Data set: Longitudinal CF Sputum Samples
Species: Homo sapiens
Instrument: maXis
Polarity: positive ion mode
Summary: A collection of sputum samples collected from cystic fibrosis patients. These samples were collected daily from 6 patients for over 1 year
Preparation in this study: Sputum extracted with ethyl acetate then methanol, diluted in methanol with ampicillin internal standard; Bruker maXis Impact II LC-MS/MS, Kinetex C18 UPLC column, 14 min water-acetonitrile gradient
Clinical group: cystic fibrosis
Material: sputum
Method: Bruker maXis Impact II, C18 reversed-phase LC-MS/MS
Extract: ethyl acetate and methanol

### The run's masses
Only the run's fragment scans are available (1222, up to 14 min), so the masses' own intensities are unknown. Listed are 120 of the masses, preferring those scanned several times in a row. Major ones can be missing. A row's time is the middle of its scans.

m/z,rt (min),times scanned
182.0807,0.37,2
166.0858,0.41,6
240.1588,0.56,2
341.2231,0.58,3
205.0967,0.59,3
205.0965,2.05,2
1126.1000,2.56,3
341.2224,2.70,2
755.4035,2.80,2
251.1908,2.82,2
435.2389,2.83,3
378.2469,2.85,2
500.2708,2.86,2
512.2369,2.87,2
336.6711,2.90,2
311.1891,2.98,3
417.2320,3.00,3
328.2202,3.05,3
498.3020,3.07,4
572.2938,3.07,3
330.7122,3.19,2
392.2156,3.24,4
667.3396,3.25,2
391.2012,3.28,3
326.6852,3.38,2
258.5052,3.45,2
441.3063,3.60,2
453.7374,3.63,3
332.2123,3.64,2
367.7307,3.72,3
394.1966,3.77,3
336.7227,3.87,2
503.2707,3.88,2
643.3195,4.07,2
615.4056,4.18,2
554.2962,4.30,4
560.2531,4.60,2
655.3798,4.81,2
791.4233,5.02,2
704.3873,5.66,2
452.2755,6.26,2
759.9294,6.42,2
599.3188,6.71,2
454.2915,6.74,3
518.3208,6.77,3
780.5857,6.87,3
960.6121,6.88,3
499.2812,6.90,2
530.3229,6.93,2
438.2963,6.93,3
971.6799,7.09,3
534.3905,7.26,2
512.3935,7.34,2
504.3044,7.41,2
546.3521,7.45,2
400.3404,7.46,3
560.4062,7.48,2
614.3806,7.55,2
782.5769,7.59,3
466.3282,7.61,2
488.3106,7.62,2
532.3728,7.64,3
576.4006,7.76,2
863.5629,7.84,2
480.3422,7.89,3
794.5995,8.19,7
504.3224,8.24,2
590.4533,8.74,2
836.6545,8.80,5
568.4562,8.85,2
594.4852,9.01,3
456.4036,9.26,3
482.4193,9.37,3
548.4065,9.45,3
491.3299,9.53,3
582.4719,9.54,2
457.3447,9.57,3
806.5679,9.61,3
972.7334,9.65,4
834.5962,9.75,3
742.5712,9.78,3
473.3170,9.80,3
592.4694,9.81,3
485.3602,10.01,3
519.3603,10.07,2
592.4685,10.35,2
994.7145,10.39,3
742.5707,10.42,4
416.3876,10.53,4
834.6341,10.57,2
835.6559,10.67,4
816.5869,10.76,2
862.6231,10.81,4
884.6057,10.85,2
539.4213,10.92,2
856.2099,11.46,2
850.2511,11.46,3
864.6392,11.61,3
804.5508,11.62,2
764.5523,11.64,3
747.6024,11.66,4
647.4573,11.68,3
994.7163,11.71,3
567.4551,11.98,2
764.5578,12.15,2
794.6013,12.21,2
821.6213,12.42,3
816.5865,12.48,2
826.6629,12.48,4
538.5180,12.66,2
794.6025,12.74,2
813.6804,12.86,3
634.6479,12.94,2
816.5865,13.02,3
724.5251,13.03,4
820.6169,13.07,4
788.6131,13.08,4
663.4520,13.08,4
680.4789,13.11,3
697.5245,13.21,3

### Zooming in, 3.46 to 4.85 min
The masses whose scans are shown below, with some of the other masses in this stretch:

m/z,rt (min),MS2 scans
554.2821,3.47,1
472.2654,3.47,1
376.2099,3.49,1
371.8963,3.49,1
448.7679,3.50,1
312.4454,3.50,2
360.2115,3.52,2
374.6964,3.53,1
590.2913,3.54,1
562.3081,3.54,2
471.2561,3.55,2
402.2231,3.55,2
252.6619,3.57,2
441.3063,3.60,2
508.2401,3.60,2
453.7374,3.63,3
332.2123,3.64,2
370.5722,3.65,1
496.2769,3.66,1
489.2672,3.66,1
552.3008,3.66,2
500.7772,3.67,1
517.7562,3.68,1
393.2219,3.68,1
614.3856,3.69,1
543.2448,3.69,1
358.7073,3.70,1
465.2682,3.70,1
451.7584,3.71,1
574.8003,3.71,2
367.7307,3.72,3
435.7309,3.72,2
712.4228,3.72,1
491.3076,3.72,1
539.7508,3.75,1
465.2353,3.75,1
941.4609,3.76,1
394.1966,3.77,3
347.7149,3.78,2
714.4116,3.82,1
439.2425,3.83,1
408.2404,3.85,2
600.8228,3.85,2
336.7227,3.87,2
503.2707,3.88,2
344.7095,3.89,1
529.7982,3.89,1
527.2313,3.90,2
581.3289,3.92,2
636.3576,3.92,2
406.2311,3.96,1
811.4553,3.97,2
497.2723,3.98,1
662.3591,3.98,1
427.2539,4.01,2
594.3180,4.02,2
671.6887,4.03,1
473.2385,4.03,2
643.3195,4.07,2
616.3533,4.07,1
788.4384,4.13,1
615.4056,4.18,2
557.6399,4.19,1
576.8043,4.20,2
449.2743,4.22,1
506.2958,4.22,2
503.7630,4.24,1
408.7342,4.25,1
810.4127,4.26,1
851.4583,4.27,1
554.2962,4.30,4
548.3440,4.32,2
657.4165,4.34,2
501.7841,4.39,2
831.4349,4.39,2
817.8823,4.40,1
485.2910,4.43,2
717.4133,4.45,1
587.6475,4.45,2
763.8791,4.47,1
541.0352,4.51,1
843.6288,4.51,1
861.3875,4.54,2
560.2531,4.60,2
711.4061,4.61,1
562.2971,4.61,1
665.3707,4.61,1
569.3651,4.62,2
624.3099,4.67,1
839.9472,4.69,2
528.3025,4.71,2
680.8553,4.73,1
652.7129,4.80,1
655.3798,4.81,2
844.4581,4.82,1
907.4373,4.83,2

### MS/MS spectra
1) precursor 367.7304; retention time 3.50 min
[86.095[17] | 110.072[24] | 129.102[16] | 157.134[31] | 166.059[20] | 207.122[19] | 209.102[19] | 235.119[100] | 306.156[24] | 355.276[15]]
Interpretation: Fragments with one fitting formula: 129.102 C6H13N2O+.

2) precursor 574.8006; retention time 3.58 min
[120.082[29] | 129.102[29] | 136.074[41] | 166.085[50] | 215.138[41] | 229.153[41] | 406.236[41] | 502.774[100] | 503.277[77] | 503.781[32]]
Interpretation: Fragments with one fitting formula: 129.102 C6H13N2O+.

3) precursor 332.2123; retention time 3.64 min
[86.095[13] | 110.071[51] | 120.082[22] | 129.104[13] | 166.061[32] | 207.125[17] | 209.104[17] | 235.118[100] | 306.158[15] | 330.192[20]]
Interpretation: Fragments with one fitting formula: 110.071 C5H8N3+. Often a marker: 110.071 (histidine immonium); isomers are possible.

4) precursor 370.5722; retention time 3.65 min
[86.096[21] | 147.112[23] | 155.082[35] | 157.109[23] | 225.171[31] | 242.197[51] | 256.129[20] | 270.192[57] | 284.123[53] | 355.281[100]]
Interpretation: Fragments with one fitting formula: 147.112 C6H15N2O2+, 86.096 C5H12N+. Often a marker: 86.096 (leucine or isoleucine immonium); isomers are possible.

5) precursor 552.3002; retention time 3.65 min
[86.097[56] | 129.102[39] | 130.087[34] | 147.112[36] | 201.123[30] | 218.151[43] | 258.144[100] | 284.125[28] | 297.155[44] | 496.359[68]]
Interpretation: Ion formula probably C26H42N5O8+. Confidence 0.56.
Peak formulas, by exact mass: 86.097: C5H12N+; 129.102: C6H13N2O+; 130.087: C6H12NO2+; 147.112: C6H15N2O2+; 201.123: C9H17N2O3+; 258.144: C11H20N3O4+; 284.125: C14H20O6+•

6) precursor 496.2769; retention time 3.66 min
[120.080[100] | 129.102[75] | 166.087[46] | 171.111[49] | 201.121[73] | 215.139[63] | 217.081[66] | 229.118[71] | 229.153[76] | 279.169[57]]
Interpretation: Fragments with one fitting formula: 129.102 C6H13N2O+.

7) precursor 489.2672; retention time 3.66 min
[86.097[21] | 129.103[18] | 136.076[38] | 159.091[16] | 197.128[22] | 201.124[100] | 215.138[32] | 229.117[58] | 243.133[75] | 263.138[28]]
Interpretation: Fragments with one fitting formula: 159.091 C10H11N2+, 136.076 C8H10NO+. Often a marker: 159.091 (tryptophan immonium), 136.076 (tyrosine immonium); isomers are possible.

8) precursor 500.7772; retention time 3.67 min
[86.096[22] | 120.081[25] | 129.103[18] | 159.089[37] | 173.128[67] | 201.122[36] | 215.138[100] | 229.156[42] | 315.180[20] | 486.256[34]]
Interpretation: Fragments with one fitting formula: 173.128 C8H17N2O2+, 120.081 C8H10N+, 86.096 C5H12N+. Often a marker: 120.081 (phenylalanine immonium), 86.096 (leucine or isoleucine immonium); isomers are possible.

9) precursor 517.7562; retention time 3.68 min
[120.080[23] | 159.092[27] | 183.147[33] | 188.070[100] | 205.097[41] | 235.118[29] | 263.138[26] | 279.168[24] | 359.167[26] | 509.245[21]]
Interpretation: Fragments with one fitting formula: 159.092 C10H11N2+. Often a marker: 159.092 (tryptophan immonium); isomers are possible.

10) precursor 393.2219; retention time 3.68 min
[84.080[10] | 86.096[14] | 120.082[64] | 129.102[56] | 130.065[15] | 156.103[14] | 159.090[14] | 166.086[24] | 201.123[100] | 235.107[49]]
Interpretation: Fragments with one fitting formula: 166.086 C9H12NO2+, 130.065 C9H8N+, 129.102 C6H13N2O+, 86.096 C5H12N+. Often a marker: 130.065 (indole methylene); isomers are possible.

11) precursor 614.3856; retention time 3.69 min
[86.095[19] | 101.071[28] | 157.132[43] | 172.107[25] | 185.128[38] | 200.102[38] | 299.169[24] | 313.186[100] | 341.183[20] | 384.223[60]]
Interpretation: [M+H]+ of C28H51N7O8; a weak lead is CCC(C)C(NC(=O)C(NC(=O)C(C)NC(=O)C(C)N)C(C)C)C(=O)NC(CCC(N)=O)C(=O)NC(CC(C)C)C(=O)O or something close to it. Confidence 0.51.
Peak formulas, by exact mass: 86.095: C5H12N+; 101.071: C4H9N2O+; 172.107: C7H14N3O2+; 185.128: C9H17N2O2+; 200.102: C8H14N3O3+; 299.169: C12H27O8+; 313.186: C14H25N4O4+; 341.183: C17H27NO6+•; 384.223: C17H30N5O5+

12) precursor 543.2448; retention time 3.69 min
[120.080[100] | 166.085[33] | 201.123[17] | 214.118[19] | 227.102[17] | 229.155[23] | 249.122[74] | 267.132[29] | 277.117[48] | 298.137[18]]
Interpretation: Ion C27H35N4O8+, likely [M+H]+ of C27H34N4O8; structure open. Confidence 0.82.
Peak formulas, by exact mass: 120.080: C8H10N+; 166.085: C7H10N4O+•; 201.123: C9H17N2O3+; 214.118: C9H16N3O3+; 227.102: C10H15N2O4+; 229.155: C11H21N2O3+; 249.122: C13H17N2O3+; 267.132: C13H19N2O4+; 277.117: C14H17N2O4+
Possible structures for C27H34N4O8 [M+H]+ (probability): CC(O)C(NC(=O)C(CCC(=O)O)NC(=O)C(N)Cc1ccccc1)C(=O)NC(Cc1ccccc1)C(=O)O (in silico) (13%); something else (87%)

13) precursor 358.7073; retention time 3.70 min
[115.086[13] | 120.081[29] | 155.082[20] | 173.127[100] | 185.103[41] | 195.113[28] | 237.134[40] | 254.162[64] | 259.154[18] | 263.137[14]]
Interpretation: Fragments with one fitting formula: 120.081 C8H10N+, 115.086 C5H11N2O+. Often a marker: 120.081 (phenylalanine immonium); isomers are possible.

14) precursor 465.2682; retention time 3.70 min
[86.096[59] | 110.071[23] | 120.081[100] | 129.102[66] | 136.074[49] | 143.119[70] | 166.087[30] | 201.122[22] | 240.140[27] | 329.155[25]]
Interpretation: Fragments with one fitting formula: 129.102 C6H13N2O+, 110.071 C5H8N3+, 86.096 C5H12N+. Often a marker: 110.071 (histidine immonium), 86.096 (leucine or isoleucine immonium); isomers are possible.

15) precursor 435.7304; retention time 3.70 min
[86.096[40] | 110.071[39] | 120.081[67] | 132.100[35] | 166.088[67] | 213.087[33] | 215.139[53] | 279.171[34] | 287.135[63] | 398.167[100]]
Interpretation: Fragments with one fitting formula: 120.081 C8H10N+, 110.071 C5H8N3+, 86.096 C5H12N+. Often a marker: 120.081 (phenylalanine immonium), 110.071 (histidine immonium), 86.096 (leucine or isoleucine immonium); isomers are possible.

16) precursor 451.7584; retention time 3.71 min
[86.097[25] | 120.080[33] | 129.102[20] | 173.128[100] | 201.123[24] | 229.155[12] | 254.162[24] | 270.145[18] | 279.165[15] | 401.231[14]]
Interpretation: Fragments with one fitting formula: 173.128 C8H17N2O2+, 129.102 C6H13N2O+, 120.080 C8H10N+, 86.097 C5H12N+. Often a marker: 120.080 (phenylalanine immonium), 86.097 (leucine or isoleucine immonium); isomers are possible.

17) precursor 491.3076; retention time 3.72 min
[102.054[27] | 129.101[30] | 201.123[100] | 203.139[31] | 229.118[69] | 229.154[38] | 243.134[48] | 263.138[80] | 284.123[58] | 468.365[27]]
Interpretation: No annotation.

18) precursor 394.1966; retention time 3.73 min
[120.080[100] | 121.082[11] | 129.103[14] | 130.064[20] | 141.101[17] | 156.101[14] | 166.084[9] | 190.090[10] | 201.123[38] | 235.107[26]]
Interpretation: [M+H]+ of C19H27N3O6; a weak lead is Leu-Phe-Asp, CC(C)CC(N)C(=O)NC(Cc1ccccc1)C(=O)NC(CC(=O)O)C(=O)O or something close to it. Confidence 0.52.
Peak formulas, by exact mass: 120.080: C8H10N+; 129.103: C6H13N2O+; 141.101: C7H13N2O+; 156.101: C8H14NO2+; 201.123: C9H17N2O3+; 235.107: C12H15N2O3+

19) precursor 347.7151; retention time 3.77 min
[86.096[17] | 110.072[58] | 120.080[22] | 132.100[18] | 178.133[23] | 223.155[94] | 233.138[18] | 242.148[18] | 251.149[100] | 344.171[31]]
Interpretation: Fragments with one fitting formula: 86.096 C5H12N+. Often a marker: 86.096 (leucine or isoleucine immonium); isomers are possible.

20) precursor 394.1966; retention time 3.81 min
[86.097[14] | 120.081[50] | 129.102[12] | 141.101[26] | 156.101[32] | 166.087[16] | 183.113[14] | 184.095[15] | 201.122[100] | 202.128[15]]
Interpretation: [M+H]+ of C19H27N3O6; a weak lead is Asp-Leu-Phe, CC(C)CC(NC(=O)C(N)CC(=O)O)C(=O)NC(Cc1ccccc1)C(=O)O or something close to it. Confidence 0.53. Class: Polypeptides.
Peak formulas, by exact mass: 86.097: C5H12N+; 120.081: C8H10N+; 129.102: C6H13N2O+; 141.101: C7H13N2O+; 156.101: C8H14NO2+; 166.087: C9H12NO2+; 184.095: C9H14NO3+; 201.122: C9H17N2O3+
Possible structures for C19H27N3O6 [M+H]+ (probability): Asp-Leu-Phe, CC(C)CC(NC(=O)C(N)CC(=O)O)C(=O)NC(Cc1ccccc1)C(=O)O (24%); Asp-Ile-Phe, CCC(C)C(NC(=O)C(N)CC(=O)O)C(=O)NC(Cc1ccccc1)C(=O)O (9%); something else (67%)

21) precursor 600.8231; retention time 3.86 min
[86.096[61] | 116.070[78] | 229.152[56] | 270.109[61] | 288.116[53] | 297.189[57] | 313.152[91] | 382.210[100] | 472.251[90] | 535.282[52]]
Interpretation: Fragments with one fitting formula: 116.070 C5H10NO2+, 86.096 C5H12N+. Often a marker: 86.096 (leucine or isoleucine immonium); isomers are possible.

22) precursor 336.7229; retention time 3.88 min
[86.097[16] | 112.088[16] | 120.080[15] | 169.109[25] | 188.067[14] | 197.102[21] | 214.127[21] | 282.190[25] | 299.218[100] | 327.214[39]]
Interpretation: Not annotated.

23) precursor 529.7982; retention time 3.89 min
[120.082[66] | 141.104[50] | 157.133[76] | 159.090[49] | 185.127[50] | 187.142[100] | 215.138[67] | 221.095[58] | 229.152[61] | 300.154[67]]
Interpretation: Fragments with one fitting formula: 157.133 C8H17N2O+.

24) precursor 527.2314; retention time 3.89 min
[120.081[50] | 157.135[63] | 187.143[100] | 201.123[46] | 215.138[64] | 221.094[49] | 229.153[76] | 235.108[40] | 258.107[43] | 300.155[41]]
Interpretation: Fragments with one fitting formula: 120.081 C8H10N+. Often a marker: 120.081 (phenylalanine immonium); isomers are possible.

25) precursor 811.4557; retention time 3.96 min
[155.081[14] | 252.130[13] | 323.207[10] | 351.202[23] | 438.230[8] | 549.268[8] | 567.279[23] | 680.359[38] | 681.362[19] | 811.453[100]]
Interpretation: Ion formula probably C37H63N8O12+. Confidence 0.59.
Peak formulas, by exact mass: 155.081: C7H11N2O2+; 252.130: C7H18N5O5+; 323.207: C16H27N4O3+; 438.230: C15H32N7O8+; 549.268: C29H41O10+; 567.279: C29H43O11+; 680.359: C31H50N7O10+; 811.453: C37H63N8O12+ (precursor)

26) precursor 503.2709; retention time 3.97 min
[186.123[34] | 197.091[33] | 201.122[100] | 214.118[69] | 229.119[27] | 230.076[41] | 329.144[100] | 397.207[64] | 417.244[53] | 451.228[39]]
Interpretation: Not annotated.

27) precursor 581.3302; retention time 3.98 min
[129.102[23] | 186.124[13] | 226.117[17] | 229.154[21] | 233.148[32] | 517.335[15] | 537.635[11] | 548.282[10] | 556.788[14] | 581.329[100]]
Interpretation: Fragments with one fitting formula: 129.102 C6H13N2O+.

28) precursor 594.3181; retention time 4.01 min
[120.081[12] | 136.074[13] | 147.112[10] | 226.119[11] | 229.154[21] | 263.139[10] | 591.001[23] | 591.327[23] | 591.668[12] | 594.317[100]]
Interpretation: Fragments with one fitting formula: 147.112 C6H15N2O2+, 120.081 C8H10N+. Often a marker: 120.081 (phenylalanine immonium); isomers are possible.

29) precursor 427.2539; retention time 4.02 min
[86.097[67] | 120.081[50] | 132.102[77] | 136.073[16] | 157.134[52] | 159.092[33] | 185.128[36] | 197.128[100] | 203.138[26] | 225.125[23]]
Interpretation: Ion formula probably C20H35N4O6+. Confidence 0.55.
Peak formulas, by exact mass: 86.097: C5H12N+; 120.081: C8H10N+; 132.102: C6H14NO2+; 157.134: C8H17N2O+; 185.128: C9H17N2O2+; 197.128: C10H17N2O2+; 203.138: C9H19N2O3+; 225.125: C14H15N3+•

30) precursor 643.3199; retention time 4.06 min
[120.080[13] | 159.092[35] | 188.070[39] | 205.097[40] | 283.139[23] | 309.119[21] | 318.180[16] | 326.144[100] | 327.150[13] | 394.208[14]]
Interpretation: Ion formula probably C30H43N8O8+. Confidence 0.51.
Peak formulas, by exact mass: 120.080: C8H10N+; 188.070: C11H10NO2+; 205.097: C11H13N2O2+; 309.119: C13H17N4O5+; 318.180: C17H24N3O3+; 394.208: C18H28N5O5+

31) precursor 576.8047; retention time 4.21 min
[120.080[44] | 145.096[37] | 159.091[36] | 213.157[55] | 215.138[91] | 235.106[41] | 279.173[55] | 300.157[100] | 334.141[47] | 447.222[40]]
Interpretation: Fragments with one fitting formula: 145.096 C6H13N2O2+, 120.080 C8H10N+. Often a marker: 120.080 (phenylalanine immonium); isomers are possible.

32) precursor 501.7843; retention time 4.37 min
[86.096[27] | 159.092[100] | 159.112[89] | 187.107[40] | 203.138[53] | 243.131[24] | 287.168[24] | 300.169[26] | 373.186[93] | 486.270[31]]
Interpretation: Fragments with one fitting formula: 159.112 C7H15N2O2+, 159.092 C10H11N2+, 86.096 C5H12N+. Often a marker: 159.092 (tryptophan immonium), 86.096 (leucine or isoleucine immonium); isomers are possible.

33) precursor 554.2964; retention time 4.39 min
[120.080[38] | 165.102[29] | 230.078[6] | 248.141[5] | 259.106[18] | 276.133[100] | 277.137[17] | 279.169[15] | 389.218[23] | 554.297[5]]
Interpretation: Ion C29H40N5O6+, likely [M+H]+ of C29H39N5O6; structure open. Confidence 0.99. Class: Polypeptides.
Peak formulas, by exact mass: 120.080: C8H10N+; 165.102: C9H13N2O+; 259.106: C14H15N2O3+; 276.133: C14H18N3O3+; 279.169: C15H23N2O3+; 389.218: C20H29N4O4+; 554.297: C29H40N5O6+ (precursor)
Possible structures for C29H39N5O6 [M+H]+ (probability): CC(C)CC(NC(=O)C(CCC(N)=O)NC(=O)C(N)Cc1ccccc1)C(=O)NC(Cc1ccccc1)C(=O)O (in silico) (15%); CCC(C)C(NC(=O)C(CCC(N)=O)NC(=O)C(N)Cc1ccccc1)C(=O)NC(Cc1ccccc1)C(=O)O (in silico) (6%); something else (79%)

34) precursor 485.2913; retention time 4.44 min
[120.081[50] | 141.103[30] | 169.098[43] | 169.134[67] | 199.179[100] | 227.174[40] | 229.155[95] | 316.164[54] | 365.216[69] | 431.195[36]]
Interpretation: Fragments with one fitting formula: 169.134 C9H17N2O+.

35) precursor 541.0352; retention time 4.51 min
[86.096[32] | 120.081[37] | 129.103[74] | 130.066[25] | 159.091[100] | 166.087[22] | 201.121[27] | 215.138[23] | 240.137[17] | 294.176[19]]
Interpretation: Fragments with one fitting formula: 159.091 C10H11N2+, 120.081 C8H10N+, 86.096 C5H12N+. Often a marker: 159.091 (tryptophan immonium), 120.081 (phenylalanine immonium), 86.096 (leucine or isoleucine immonium); isomers are possible.

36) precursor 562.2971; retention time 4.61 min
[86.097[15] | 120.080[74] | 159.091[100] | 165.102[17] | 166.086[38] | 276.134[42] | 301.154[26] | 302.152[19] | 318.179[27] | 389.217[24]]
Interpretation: Fragments with one fitting formula: 165.102 C9H13N2O+, 159.091 C10H11N2+, 120.080 C8H10N+. Often a marker: 159.091 (tryptophan immonium), 120.080 (phenylalanine immonium); isomers are possible.

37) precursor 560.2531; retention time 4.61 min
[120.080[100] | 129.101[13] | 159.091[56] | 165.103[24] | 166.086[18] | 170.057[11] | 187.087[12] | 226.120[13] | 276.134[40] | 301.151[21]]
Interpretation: Ion C27H38N5O6S+, likely [M+H]+ of C27H37N5O6S; structure open. This scan alone may not settle the call. Confidence 0.74.
Peak formulas, by exact mass: 120.080: C8H10N+; 129.101: C6H13N2O+; 159.091: C10H11N2+; 165.103: C9H13N2O+; 166.086: C9H12NO2+; 276.134: C14H18N3O3+; 301.151: C14H23NO6+•

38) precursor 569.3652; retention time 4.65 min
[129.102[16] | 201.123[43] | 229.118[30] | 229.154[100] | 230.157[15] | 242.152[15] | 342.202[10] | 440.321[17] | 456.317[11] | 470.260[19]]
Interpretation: Ion formula probably C27H49N6O7+. This scan alone may not settle the call. Confidence 0.76.
Peak formulas, by exact mass: 129.102: C6H13N2O+; 201.123: C9H17N2O3+; 229.154: C11H21N2O3+; 242.152: C14H18N4+•; 342.202: C16H28N3O5+; 440.321: C22H42N5O4+; 456.317: C22H42N5O5+; 470.260: C21H36N5O7+ (C6H13N lost)

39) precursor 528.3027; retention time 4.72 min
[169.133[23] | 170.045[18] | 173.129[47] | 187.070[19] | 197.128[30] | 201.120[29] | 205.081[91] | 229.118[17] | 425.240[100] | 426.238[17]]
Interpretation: Not annotated.

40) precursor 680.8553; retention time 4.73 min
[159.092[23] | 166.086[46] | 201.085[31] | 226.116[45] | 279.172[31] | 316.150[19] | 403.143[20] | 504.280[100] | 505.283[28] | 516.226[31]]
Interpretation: Fragments with one fitting formula: 166.086 C9H12NO2+.

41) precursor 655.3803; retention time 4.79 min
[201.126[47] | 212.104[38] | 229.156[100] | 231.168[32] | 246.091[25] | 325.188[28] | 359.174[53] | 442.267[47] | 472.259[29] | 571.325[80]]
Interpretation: Unassigned.

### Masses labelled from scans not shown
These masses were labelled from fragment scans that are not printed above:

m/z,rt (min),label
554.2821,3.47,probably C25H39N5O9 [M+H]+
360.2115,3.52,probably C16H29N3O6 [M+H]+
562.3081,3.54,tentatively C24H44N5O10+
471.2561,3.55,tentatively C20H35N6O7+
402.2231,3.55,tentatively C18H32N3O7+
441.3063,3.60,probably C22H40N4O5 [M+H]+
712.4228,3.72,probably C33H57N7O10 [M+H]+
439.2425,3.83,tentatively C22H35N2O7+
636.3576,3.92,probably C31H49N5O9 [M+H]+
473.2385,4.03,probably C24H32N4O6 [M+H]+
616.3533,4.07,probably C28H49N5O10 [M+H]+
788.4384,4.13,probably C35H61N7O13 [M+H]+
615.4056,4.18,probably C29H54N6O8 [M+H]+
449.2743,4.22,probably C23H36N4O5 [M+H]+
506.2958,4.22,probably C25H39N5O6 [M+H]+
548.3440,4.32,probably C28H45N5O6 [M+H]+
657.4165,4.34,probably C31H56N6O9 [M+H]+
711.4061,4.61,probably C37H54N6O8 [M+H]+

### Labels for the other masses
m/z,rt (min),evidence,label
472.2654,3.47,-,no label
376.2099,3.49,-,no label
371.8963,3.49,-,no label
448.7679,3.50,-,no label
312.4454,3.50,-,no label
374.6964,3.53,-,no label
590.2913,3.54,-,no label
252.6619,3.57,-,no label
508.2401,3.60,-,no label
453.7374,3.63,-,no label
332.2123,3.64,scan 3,no label
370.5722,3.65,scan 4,no label
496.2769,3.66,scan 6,no label
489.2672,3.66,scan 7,no label
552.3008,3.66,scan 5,tentatively C26H42N5O8+
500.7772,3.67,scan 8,no label
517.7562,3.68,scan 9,no label
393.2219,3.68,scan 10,no label
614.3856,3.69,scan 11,"tentatively CCC(C)C(NC(=O)C(NC(=O)C(C)NC(=O)C(C)N)C(C)C)C(=O)NC(CCC(N)=O)C(=O)NC(CC(C)C)C(=O)O or an isomer, C28H51N7O8 [M+H]+"
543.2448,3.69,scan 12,probably C27H34N4O8 [M+H]+
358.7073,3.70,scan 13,no label
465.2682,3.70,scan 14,no label
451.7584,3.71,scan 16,no label
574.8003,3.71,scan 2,no label
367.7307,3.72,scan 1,no label
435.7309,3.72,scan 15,no label
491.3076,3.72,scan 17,no label
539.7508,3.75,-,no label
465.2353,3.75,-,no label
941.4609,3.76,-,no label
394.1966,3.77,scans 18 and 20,"tentatively Leu-Phe-Asp or an isomer, C19H27N3O6 [M+H]+"
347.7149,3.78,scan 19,no label
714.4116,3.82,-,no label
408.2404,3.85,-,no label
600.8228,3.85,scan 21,no label
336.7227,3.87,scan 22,no label
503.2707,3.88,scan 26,no label
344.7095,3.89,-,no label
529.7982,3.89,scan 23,no label
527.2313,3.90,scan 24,no label
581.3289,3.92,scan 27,no label
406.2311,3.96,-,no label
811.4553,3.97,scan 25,tentatively C37H63N8O12+
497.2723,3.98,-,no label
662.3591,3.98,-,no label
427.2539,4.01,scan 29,tentatively C20H35N4O6+
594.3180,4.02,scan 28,no label
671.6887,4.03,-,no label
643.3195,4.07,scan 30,tentatively C30H43N8O8+
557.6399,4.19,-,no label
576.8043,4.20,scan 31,no label
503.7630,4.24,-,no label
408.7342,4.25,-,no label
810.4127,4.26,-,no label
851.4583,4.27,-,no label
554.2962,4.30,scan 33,probably C29H39N5O6 [M+H]+
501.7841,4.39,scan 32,no label
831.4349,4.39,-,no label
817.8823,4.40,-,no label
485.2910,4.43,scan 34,no label
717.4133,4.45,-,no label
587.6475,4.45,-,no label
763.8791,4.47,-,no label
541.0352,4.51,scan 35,no label
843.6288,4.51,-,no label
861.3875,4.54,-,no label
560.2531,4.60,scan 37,probably C27H37N5O6S [M+H]+
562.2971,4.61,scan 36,no label
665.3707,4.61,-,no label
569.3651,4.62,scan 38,tentatively C27H49N6O7+
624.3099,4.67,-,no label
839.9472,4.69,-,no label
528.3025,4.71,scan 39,no label
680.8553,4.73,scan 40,no label
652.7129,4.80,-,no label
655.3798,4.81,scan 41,no label
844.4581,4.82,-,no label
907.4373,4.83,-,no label